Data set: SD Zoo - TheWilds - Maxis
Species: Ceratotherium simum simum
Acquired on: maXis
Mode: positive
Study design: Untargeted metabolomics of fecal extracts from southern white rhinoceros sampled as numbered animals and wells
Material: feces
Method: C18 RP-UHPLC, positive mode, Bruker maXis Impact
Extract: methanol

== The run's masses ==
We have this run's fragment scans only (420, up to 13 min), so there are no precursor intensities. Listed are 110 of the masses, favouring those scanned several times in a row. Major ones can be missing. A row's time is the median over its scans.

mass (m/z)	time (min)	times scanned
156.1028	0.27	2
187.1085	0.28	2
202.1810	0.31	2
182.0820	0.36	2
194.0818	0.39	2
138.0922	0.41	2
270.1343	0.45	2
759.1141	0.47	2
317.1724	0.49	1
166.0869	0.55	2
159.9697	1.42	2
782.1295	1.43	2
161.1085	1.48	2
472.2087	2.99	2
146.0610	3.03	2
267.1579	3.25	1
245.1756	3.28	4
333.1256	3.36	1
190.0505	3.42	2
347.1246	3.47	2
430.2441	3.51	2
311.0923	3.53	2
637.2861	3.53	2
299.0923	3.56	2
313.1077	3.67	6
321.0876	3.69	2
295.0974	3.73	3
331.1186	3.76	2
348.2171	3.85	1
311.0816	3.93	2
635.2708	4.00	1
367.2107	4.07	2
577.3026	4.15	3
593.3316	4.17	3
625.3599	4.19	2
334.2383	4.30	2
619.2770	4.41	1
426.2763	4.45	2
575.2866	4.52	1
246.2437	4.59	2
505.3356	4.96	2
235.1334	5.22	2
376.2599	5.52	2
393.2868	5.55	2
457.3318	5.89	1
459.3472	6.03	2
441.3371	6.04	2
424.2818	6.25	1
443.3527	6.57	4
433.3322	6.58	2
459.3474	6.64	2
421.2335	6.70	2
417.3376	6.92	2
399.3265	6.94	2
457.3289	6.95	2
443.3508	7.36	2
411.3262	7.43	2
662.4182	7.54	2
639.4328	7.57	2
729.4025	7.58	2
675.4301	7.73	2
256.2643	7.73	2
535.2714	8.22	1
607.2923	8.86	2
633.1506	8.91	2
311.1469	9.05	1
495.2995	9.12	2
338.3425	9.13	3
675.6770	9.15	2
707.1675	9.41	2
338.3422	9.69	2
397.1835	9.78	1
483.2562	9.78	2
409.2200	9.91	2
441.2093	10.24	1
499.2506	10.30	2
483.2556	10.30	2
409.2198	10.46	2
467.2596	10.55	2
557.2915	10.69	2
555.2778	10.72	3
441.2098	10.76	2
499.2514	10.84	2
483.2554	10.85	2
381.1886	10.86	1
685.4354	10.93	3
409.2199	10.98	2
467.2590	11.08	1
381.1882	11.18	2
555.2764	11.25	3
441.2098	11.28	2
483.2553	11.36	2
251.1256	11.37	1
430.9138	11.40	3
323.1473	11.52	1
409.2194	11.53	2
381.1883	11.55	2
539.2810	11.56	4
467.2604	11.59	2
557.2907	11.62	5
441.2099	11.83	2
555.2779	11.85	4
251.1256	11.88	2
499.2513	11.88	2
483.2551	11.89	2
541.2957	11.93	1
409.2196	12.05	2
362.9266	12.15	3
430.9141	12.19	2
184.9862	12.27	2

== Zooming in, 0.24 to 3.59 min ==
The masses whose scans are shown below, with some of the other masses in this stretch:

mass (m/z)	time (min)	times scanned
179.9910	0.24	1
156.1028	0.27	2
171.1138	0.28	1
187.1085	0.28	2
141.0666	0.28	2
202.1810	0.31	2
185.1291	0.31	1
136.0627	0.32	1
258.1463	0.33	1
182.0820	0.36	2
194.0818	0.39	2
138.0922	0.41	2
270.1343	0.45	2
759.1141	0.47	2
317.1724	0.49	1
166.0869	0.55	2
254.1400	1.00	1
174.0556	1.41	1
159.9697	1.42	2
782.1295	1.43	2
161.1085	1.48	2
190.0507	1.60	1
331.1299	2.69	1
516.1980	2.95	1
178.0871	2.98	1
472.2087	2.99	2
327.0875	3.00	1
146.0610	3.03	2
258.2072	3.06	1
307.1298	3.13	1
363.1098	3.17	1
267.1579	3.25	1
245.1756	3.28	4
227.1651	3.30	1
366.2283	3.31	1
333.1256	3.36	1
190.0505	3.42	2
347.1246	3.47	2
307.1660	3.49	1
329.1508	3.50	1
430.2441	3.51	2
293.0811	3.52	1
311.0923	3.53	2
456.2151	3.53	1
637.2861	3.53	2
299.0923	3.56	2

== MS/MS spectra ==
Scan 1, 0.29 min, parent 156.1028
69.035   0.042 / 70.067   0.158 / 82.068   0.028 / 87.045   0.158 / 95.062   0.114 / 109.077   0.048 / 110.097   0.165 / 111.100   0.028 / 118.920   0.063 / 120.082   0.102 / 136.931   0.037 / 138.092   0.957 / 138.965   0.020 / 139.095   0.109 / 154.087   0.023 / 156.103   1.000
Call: Likely formula C8H13NO2 ([M+H]+, ion C8H14NO2+). Estimated probability 0.99.
Structure candidates for C8H13NO2 [M+H]+, most likely first: 0.32 Laburninic acid, O=C(O)C1CCN2CCCC12 | 0.68 none of these
Peak assignments: 69.035 C4H5O+ loss of C4H9NO | 70.067 C4H8N+ loss of C4H6O2 | 87.045 C4H7O2+ loss of C4H7N | 110.097 C7H12N+ loss of CH2O2 | 120.082 C8H10N+ loss of 2 H2O | 138.092 C8H12NO+ loss of H2O | 156.103 C8H14NO2+ (precursor)

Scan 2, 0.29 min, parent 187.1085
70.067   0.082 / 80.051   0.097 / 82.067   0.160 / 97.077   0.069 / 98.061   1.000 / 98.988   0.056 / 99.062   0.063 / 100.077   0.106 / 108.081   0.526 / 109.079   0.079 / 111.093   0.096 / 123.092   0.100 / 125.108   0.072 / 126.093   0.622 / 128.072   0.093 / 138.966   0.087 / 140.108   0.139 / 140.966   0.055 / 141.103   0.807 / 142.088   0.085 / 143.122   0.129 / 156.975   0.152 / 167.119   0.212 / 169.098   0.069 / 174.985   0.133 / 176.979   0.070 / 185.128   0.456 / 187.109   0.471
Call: The ion is C8H15N2O3+. Estimated probability 0.98.
Peak assignments: 70.067 C4H8N+ | 80.051 C5H6N+ | 82.067 C5H8N+ | 97.077 C5H9N2+ loss of C3H6O3 | 98.061 C5H8NO+ loss of C3H7NO2 | 100.077 C5H10NO+ loss of C3H5NO2 | 108.081 C7H10N+ loss of CH5NO3 | 111.093 C6H11N2+ loss of C2H4O3 | 123.092 C7H11N2+ loss of CH2O2 + H2O | 125.108 C7H13N2+ loss of CH2O3 | 126.093 C7H12NO+ loss of CH3NO2 | 128.072 C6H10NO2+ loss of C2H5NO | 141.103 C7H13N2O+ loss of CH2O2 | 142.088 C7H12NO2+ loss of CH3NO | 169.098 C8H13N2O2+ loss of H2O | 187.109 C8H15N2O3+ (precursor)

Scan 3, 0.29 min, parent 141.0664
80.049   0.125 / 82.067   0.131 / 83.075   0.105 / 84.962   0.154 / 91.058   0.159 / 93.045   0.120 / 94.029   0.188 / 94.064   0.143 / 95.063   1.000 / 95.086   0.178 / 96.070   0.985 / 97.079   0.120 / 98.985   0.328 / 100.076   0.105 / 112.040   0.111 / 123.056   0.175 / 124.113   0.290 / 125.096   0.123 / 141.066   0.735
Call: Likely formula C6H8N2O2 ([M+H]+, ion C6H9N2O2+). Estimated probability 0.96.
Peak assignments: 80.049 C5H6N+ loss of CH3NO2 | 82.067 C5H8N+ loss of CHNO2 | 93.045 C5H5N2+ loss of CH4O2 | 94.029 C5H4NO+ loss of CH5NO | 95.063 C5H7N2+ loss of CH2O2 | 112.040 C5H6NO2+ loss of CH3N | 123.056 C6H7N2O+ loss of H2O | 141.066 C6H9N2O2+ (precursor)

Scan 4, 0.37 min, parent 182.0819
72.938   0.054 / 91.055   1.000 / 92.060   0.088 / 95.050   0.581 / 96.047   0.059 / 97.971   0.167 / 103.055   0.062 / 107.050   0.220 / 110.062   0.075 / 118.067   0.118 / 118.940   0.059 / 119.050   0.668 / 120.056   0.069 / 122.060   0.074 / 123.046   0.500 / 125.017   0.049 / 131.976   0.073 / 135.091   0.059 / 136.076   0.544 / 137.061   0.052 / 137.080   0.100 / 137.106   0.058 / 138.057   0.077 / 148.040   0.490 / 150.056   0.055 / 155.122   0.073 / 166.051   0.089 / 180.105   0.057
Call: Tentative: Tyrosine (C9H11NO3, [M+H]+), NC(Cc1ccc(O)cc1)C(=O)O, or a close isomer. Belongs to Carboxylic acids and derivatives.
Peak assignments: 91.055 C7H7+ loss of C2H5NO3 | 95.050 C6H7O+ loss of C3H5NO2 | 107.050 C7H7O+ loss of C2H5NO2 | 119.050 C8H7O+ loss of CH5NO2 | 136.076 C8H10NO+ loss of CH2O2

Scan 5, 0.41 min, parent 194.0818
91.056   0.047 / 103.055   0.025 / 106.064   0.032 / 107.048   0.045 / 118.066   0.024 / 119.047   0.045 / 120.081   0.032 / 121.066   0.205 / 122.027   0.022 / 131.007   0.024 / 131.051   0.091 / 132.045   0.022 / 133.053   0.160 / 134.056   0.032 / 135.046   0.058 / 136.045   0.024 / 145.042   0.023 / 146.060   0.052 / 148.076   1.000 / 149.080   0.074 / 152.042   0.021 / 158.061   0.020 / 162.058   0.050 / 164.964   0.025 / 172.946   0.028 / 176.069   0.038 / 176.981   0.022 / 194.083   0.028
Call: Likely formula C10H11NO3 ([M+H]+, ion C10H12NO3+). Estimated probability 0.91.
Structure candidates for C10H11NO3 [M+H]+, most likely first: 0.09 7-hydroxy-1,2,3,4-tetrahydroisoquinoline-3-carboxylic acid, O=C(O)C1Cc2ccc(O)cc2CN1 | 0.05 6-hydroxy-1,2,3,4-tetrahydroisoquinoline-3-carboxylic acid, O=C(O)C1Cc2cc(O)ccc2CN1 | 0.04 8-hydroxy-1,2,3,4-tetrahydroisoquinoline-3-carboxylic acid, O=C(O)C1Cc2cccc(O)c2CN1 | 0.82 none of these
Peak assignments: 91.056 C7H7+ | 107.048 C7H7O+ loss of C3H5NO2 | 121.066 C8H9O+ loss of C2H3NO2 | 131.051 C9H7O+ loss of CH5NO2 | 135.046 C8H7O2+ loss of C2H5NO | 146.060 C9H8NO+ loss of CH4O2 | 148.076 C9H10NO+ loss of CH2O2 | 194.083 C10H12NO3+ (precursor)

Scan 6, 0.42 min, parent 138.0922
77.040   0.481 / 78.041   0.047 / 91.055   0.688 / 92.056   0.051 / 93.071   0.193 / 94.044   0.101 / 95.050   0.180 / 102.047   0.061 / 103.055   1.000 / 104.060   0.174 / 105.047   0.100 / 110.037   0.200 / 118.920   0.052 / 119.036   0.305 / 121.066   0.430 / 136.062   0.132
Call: [M+H]+ of C8H11NO. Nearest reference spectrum Tyramine, NCCc1ccc(O)cc1; the fit is partial, so an isomer is as likely. Belongs to Benzenoids / Benzene and substituted derivatives.
Peak assignments: 77.040 C6H5+ loss of C2H7NO | 91.055 C7H7+ loss of CH5NO | 93.071 C7H9+ loss of CH3NO | 95.050 C6H7O+ loss of C2H5N | 103.055 C8H7+ loss of H2O + NH3 | 121.066 C8H9O+ loss of NH3

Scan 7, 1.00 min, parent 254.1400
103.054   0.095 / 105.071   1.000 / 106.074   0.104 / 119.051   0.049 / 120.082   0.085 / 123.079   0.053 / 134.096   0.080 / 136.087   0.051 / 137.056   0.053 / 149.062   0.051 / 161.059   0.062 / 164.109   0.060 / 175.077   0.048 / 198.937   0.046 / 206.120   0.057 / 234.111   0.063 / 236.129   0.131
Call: Likely formula C13H19NO4 ([M+H]+, ion C13H20NO4+). Estimated probability 0.91. Likely class: Benzene and substituted derivatives.
Peak assignments: 103.054 C8H7+ | 105.071 C8H9+ | 119.051 C8H7O+ | 120.082 C8H10N+ | 134.096 C9H12N+ | 149.062 C9H9O2+ | 161.059 C10H9O2+ | 164.109 C10H14NO+ loss of C3H6O3 | 175.077 C11H11O2+ | 206.120 C12H16NO2+ loss of CH4O2 | 236.129 C13H18NO3+ loss of H2O

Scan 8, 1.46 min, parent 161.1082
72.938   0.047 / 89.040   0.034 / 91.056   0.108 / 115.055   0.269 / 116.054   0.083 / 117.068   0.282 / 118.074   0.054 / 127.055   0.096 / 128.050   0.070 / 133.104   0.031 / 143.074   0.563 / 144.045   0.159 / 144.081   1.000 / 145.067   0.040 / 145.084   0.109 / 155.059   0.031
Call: Likely Tryptamine, NCCc1c[nH]c2ccccc12 (C10H12N2, [M+H]+). Estimated probability 0.82. Likely class: Indoles and derivatives.
Structure candidates for C10H12N2 [M+H]+, most likely first: 0.82 Tryptamine, NCCc1c[nH]c2ccccc12 | 0.18 none of these
Peak assignments: 91.056 C7H7+ loss of C3H6N2 | 115.055 C9H7+ loss of CH6N2 | 144.081 C10H10N+ loss of NH3

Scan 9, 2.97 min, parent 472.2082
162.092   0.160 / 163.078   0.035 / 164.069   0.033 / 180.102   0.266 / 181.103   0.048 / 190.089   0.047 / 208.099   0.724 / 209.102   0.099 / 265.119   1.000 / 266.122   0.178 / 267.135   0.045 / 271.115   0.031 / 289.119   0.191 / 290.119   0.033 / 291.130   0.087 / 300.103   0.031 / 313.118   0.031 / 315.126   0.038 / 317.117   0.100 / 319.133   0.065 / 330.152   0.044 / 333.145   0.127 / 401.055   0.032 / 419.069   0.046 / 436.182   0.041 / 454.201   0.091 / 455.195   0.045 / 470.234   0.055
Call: The ion is C24H30N3O7+. Estimated probability 0.94.
Peak assignments: 162.092 C10H12NO+ | 180.102 C10H14NO2+ | 190.089 C11H12NO2+ | 208.099 C11H14NO3+ | 265.119 C13H17N2O4+ | 267.135 C13H19N2O4+ | 289.119 C15H17N2O4+ | 330.152 C22H20NO2+ | 333.145 C17H21N2O5+ | 454.201 C24H28N3O6+ loss of H2O

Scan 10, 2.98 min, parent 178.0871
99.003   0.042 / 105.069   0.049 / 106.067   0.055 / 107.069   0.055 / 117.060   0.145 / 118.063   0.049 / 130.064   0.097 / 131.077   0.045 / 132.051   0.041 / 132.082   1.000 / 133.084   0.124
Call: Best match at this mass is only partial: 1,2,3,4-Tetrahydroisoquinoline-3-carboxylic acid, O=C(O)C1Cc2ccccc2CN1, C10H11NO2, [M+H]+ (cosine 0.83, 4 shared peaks). Ranked ion formulas (unconfirmed): C10H12NO2+ 0.93. If right, neutral C10H11NO2, [M+H]+. Assuming C10H12NO2+: fragments: 132.082 C9H10N+, 106.067 C7H8N+, 105.069 C8H9+. Neutral losses: CH2O2 to 132.082.

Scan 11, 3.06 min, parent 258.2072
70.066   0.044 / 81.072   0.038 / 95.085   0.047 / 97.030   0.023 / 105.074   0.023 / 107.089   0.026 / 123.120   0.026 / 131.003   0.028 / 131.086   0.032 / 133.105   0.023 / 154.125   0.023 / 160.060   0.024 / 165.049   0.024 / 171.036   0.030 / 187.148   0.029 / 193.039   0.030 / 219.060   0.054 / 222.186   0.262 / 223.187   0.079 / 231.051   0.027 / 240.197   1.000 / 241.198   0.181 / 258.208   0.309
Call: Likely formula C14H27NO3 ([M+H]+, ion C14H28NO3+). Estimated probability 0.92.
Structure candidates for C14H27NO3 [M+H]+, most likely first: 0.21 CC1NC(CCCCCCCC(=O)O)CCC1O | 0.79 none of these
Peak assignments: 70.066 C4H8N+ | 95.085 C7H11+ | 222.186 C14H24NO+ loss of 2 H2O | 240.197 C14H26NO2+ loss of H2O | 258.208 C14H28NO3+ (precursor)

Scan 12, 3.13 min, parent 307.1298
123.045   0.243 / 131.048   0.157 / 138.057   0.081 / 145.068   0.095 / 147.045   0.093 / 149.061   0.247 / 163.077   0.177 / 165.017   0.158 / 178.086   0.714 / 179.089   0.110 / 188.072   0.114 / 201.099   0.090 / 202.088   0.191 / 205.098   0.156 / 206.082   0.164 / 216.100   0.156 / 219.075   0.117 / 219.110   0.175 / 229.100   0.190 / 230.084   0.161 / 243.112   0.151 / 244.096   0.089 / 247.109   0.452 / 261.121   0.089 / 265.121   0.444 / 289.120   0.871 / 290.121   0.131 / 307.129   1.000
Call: The ion is C15H19N2O5+. Estimated probability 0.98.
Peak assignments: 138.057 C7H8NO2+ | 147.045 C9H7O2+ | 149.061 C9H9O2+ | 163.077 C10H11O2+ | 178.086 C10H12NO2+ | 188.072 C11H10NO2+ | 202.088 C12H12NO2+ | 205.098 C11H13N2O2+ | 206.082 C11H12NO3+ | 229.100 C13H13N2O2+ loss of C2H6O3 | 230.084 C13H12NO3+ loss of C2H7NO2 | 244.096 C14H14NO3+ loss of CH5NO2 | 247.109 C13H15N2O3+ loss of C2H4O2 | 265.121 C13H17N2O4+ loss of C2H2O | 289.120 C15H17N2O4+ loss of H2O | 307.129 C15H19N2O5+ (precursor)

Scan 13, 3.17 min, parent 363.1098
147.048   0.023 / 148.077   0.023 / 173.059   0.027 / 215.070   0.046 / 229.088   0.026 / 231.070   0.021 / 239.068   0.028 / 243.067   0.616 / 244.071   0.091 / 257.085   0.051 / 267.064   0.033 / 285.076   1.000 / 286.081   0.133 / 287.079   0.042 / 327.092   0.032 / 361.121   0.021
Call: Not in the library, but it fragments like 4-(6,8-Dihydroxy-3-methyl-1-oxo-1H-isochromen-7-yl)-2-methoxybut-3-enoic acid (COC(C=Cc1c(O)cc2cc(C)oc(=O)c2c1O)C(=O)O) offset by +56.0262 = +C3H4O. So [M+H]+ of C18H18O8. The link is tentative.
Peak assignments: 173.059 C11H9O2+ | 215.070 C13H11O3+ | 229.088 C14H13O3+ | 243.067 C14H11O4+ | 257.085 C15H13O4+ | 267.064 C16H11O4+ | 285.076 C16H13O5+ loss of C2H6O3

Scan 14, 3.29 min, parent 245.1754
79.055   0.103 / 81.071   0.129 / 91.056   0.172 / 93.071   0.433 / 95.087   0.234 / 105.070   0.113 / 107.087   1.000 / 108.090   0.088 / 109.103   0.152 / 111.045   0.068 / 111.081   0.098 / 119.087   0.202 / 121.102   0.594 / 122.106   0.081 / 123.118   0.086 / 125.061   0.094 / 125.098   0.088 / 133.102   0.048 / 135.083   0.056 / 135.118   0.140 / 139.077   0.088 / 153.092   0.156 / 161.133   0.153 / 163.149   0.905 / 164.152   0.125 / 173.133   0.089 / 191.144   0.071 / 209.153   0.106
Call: Likely formula C13H24O4 ([M+H]+, ion C13H25O4+). Estimated probability 0.95. Likely class: Prenol lipids.
Peak assignments: 79.055 C6H7+ | 81.071 C6H9+ | 91.056 C7H7+ | 93.071 C7H9+ | 95.087 C7H11+ | 105.070 C8H9+ | 107.087 C8H11+ | 109.103 C8H13+ | 111.045 C6H7O2+ | 111.081 C7H11O+ | 119.087 C9H11+ | 121.102 C9H13+ | 123.118 C9H15+ | 125.061 C7H9O2+ | 125.098 C8H13O+ | 133.102 C10H13+ | 135.118 C10H15+ | 161.133 C12H17+ | 163.149 C12H19+ | 173.133 C13H17+ | 191.144 C13H19O+ loss of 3 H2O

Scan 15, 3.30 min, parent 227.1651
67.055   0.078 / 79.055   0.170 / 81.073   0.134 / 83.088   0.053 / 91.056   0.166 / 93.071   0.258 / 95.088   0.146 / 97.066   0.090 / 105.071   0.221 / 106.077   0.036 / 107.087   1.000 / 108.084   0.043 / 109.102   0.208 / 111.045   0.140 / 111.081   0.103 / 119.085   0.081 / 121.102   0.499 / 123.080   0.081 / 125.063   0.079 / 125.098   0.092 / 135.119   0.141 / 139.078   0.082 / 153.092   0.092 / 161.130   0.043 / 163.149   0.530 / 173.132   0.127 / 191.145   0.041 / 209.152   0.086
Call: Appears at about the same time as scan 14, and together they fit one molecule, C13H24O4, as [M+H]+ there and [M+H-H2O]+ here. That would make the ion C13H23O3+.
Peak assignments: 67.055 C5H7+ | 79.055 C6H7+ | 91.056 C7H7+ | 93.071 C7H9+ | 95.088 C7H11+ | 97.066 C6H9O+ | 105.071 C8H9+ | 107.087 C8H11+ | 109.102 C8H13+ | 111.045 C6H7O2+ | 111.081 C7H11O+ | 119.085 C9H11+ | 121.102 C9H13+ | 123.080 C8H11O+ | 125.098 C8H13O+ | 135.119 C10H15+ loss of C3H8O3 | 139.078 C8H11O2+ loss of C5H12O | 153.092 C9H13O2+ loss of C4H10O | 163.149 C12H19+ loss of CH2O2 + H2O | 191.145 C13H19O+ loss of 2 H2O

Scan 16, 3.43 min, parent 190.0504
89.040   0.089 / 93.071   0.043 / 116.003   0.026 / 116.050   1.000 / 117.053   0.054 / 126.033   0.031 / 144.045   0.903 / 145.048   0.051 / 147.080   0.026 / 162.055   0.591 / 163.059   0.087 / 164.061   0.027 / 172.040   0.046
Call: Neutral formula C10H7NO3 ([M+H]+); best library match Kynurenic acid, SMILES O=C(O)c1cc(=O)c2ccccc2[nH]1. Isomers are not excluded. Compound class: Quinolines and derivatives.
Peak assignments: 89.040 C7H5+ | 116.050 C8H6N+ loss of C2H2O3 | 144.045 C9H6NO+ loss of CH2O2 | 162.055 C9H8NO2+ loss of CO | 172.040 C10H6NO2+ loss of H2O

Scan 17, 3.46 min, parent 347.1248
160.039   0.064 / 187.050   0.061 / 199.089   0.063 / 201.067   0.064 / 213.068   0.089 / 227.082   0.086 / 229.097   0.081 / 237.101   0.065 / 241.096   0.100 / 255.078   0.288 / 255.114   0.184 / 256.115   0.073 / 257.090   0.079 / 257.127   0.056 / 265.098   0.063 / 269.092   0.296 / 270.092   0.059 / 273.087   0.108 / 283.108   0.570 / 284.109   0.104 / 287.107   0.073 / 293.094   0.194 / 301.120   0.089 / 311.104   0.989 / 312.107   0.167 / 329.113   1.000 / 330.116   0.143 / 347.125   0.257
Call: Likely formula C17H18N2O6 ([M+H]+, ion C17H19N2O6+). Estimated probability 0.94.
Peak assignments: 160.039 C9H6NO2+ | 187.050 C10H7N2O2+ | 199.089 C12H11N2O+ | 201.067 C11H9N2O2+ | 213.068 C12H9N2O2+ | 227.082 C13H11N2O2+ | 229.097 C13H13N2O2+ | 255.078 C14H11N2O3+ loss of C3H8O3 | 255.114 C15H15N2O2+ loss of C2H4O4 | 265.098 C16H13N2O2+ | 269.092 C15H13N2O3+ loss of C2H6O3 | 273.087 C14H13N2O4+ loss of C3H6O2 | 283.108 C16H15N2O3+ loss of CH2O2 + H2O | 287.107 C15H15N2O4+ loss of C2H4O2 | 293.094 C17H13N2O3+ loss of 3 H2O | 301.120 C16H17N2O4+ loss of CH2O2 | 311.104 C17H15N2O4+ loss of 2 H2O | 329.113 C17H17N2O5+ loss of H2O | 347.125 C17H19N2O6+ (precursor)

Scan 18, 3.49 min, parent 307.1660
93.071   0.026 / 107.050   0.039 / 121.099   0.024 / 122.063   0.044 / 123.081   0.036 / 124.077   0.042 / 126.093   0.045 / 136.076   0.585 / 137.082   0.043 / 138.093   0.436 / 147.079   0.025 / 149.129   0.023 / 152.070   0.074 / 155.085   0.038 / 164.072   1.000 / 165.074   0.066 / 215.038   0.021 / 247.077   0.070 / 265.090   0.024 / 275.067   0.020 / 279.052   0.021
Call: The ion is C16H23N2O4+. Estimated probability 0.99.
Peak assignments: 124.077 C7H10NO+ | 126.093 C7H12NO+ | 136.076 C8H10NO+ | 138.093 C8H12NO+ | 152.070 C8H10NO2+ | 164.072 C9H10NO2+

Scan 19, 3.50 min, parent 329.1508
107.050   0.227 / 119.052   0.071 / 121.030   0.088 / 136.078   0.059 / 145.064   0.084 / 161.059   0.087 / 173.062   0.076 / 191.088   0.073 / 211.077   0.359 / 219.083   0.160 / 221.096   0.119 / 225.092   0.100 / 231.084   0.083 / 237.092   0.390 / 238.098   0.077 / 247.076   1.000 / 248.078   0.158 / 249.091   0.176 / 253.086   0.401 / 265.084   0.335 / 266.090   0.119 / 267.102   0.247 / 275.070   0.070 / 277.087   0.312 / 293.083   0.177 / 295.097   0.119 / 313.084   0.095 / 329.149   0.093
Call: The ion is C16H22N2NaO4+. This ion alone may not settle the call. Estimated probability 0.91.
Peak assignments: 107.050 C7H7O+ | 121.030 C7H5O2+ | 161.059 C8H10NaO2+ | 173.062 C11H9O2+ | 191.088 C15H11+ | 211.077 C14H11O2+ | 221.096 C14H14NaO+ | 253.086 C14H14NaO3+ loss of C2H8N2O | 267.102 C15H16NaO3+ loss of CH6N2O | 329.149 C16H22N2NaO4+ (precursor)

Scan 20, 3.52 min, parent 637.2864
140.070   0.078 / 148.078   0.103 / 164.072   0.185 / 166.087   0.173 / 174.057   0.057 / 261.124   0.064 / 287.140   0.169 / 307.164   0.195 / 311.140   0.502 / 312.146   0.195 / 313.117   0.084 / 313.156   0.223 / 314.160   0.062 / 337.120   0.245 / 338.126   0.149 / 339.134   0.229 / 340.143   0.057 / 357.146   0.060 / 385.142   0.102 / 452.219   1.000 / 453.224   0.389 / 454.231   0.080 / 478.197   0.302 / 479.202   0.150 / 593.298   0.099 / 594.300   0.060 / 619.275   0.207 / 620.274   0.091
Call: Likely formula C33H40N4O9 ([M+H]+, ion C33H41N4O9+). Estimated probability 0.94.
Structure candidates for C33H40N4O9 [M+H]+, most likely first: 0.06 CC1=C(CCC(=O)O)C(=Cc2[nH]c(CC3NC(=O)C(C(O)CO)=C3C)c(C)c2CCC(=O)O)N=C1C=C1NC(=O)C(C)=C1CCO (in silico) | 0.04 Cc1c(C=O)[nH]c(Cc2[nH]c3c(c2C)C(=O)C(C(=O)O)C3c2[nH]c(CC3NC(=O)C(CO)C3C)c(C)c2CCC(=O)O)c1CCO (in silico) | 0.90 none of these
Peak assignments: 148.078 C9H10NO+ | 164.072 C9H10NO2+ | 166.087 C9H12NO2+ | 174.057 C10H8NO2+ | 261.124 C14H17N2O3+ | 338.126 C16H20NO7+ | 452.219 C25H30N3O5+ | 454.231 C32H28N3+ | 593.298 C32H41N4O7+ loss of CO2 | 619.275 C33H39N4O8+ loss of H2O

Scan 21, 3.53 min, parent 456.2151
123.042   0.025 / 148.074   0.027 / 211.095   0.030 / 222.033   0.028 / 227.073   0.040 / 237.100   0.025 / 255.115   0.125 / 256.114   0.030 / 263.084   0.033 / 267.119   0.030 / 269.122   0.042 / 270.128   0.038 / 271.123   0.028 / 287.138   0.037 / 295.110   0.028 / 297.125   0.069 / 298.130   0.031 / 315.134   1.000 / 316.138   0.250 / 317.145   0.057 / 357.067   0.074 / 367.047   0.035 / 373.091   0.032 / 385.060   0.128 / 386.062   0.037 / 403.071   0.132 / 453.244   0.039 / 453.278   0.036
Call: Best ion formula, uncertain: C24H30N3O6+. This scan alone may not settle the call. Estimated probability 0.76.
Peak assignments: 227.073 C14H11O3+ | 255.115 C15H15N2O2+ | 269.122 C17H17O3+ | 297.125 C17H17N2O3+ | 315.134 C17H19N2O4+

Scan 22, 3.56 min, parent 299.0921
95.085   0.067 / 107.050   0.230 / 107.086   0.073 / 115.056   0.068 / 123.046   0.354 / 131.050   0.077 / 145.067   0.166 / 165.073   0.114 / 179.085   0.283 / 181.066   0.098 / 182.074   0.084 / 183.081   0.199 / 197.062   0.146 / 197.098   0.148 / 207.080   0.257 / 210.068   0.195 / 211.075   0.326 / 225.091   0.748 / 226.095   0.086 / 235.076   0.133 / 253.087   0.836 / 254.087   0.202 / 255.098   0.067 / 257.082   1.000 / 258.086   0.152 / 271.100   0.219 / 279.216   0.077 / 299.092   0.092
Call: The ion is C17H15O5+. Estimated probability 1.00.
Peak assignments: 107.050 C7H7O+ | 115.056 C9H7+ | 131.050 C9H7O+ | 145.067 C10H9O+ | 179.085 C14H11+ | 181.066 C13H9O+ | 183.081 C13H11O+ | 197.062 C13H9O2+ | 197.098 C14H13O+ | 207.080 C15H11O+ loss of C2H4O4 | 211.075 C14H11O2+ loss of C3H4O3 | 225.091 C15H13O2+ loss of C2H2O3 | 235.076 C16H11O2+ loss of CH2O2 + H2O | 253.087 C16H13O3+ loss of CH2O2 | 257.082 C15H13O4+ loss of C2H2O | 271.100 C16H15O4+ loss of CO | 299.092 C17H15O5+ (precursor)

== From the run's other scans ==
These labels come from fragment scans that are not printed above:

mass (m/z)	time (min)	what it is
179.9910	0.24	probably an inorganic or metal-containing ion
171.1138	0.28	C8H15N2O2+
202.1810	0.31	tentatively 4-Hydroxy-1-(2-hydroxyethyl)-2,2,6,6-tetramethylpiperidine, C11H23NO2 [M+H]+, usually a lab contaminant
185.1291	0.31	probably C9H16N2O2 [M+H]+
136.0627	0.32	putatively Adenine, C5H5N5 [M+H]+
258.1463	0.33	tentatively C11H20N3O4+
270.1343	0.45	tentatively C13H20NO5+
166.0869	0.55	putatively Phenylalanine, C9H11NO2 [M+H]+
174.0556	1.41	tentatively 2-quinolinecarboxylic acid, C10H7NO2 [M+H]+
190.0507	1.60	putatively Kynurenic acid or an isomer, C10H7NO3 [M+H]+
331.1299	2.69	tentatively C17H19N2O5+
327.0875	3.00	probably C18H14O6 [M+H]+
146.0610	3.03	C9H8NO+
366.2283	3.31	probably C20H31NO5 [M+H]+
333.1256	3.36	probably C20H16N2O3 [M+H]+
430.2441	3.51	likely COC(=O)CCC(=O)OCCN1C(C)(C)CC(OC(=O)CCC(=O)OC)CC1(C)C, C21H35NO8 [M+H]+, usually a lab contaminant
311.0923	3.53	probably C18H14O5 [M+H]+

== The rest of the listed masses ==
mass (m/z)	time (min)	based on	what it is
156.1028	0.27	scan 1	probably C8H13NO2 [M+H]+
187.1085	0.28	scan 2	C8H15N2O3+
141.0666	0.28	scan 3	probably C6H8N2O2 [M+H]+
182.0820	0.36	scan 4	tentatively Tyrosine or an isomer, C9H11NO3 [M+H]+
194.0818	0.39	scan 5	probably C10H11NO3 [M+H]+
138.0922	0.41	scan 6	tentatively Tyramine or an isomer, C8H11NO [M+H]+
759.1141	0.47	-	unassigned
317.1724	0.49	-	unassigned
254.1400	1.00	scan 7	probably C13H19NO4 [M+H]+
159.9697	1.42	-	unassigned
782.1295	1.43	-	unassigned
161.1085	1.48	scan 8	likely Tryptamine, C10H12N2 [M+H]+
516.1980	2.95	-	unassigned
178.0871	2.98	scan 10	unassigned
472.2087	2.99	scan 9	C24H30N3O7+
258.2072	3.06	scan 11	probably C14H27NO3 [M+H]+
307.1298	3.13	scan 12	C15H19N2O5+
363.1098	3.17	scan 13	probably C18H18O8 [M+H]+
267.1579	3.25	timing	probably [M+Na]+ of the molecule that gives 245.1756 (C13H24O4)
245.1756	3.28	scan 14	probably C13H24O4 [M+H]+
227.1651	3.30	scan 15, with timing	probably [M+H-H2O]+ of the molecule that gives 245.1756 (C13H24O4)
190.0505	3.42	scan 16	putatively Kynurenic acid, C10H7NO3 [M+H]+
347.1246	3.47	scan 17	probably C17H18N2O6 [M+H]+
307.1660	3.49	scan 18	C16H23N2O4+
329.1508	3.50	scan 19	probably C16H22N2NaO4+
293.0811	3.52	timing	probably [M+H-H2O]+ of the molecule that gives 311.0923 (C18H14O5)
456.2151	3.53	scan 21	tentatively C24H30N3O6+
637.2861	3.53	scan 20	probably C33H40N4O9 [M+H]+
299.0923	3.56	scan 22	C17H15O5+

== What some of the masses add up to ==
- At 3.28 min, 3 masses probably come from one molecule, C13H24O4: 245.1756 [M+H]+, 267.1579 [M+Na]+ and 227.1651 [M+H-H2O]+.
- At 3.53 min, 2 masses probably come from one molecule, C18H14O5: 311.0923 [M+H]+ and 293.0811 [M+H-H2O]+.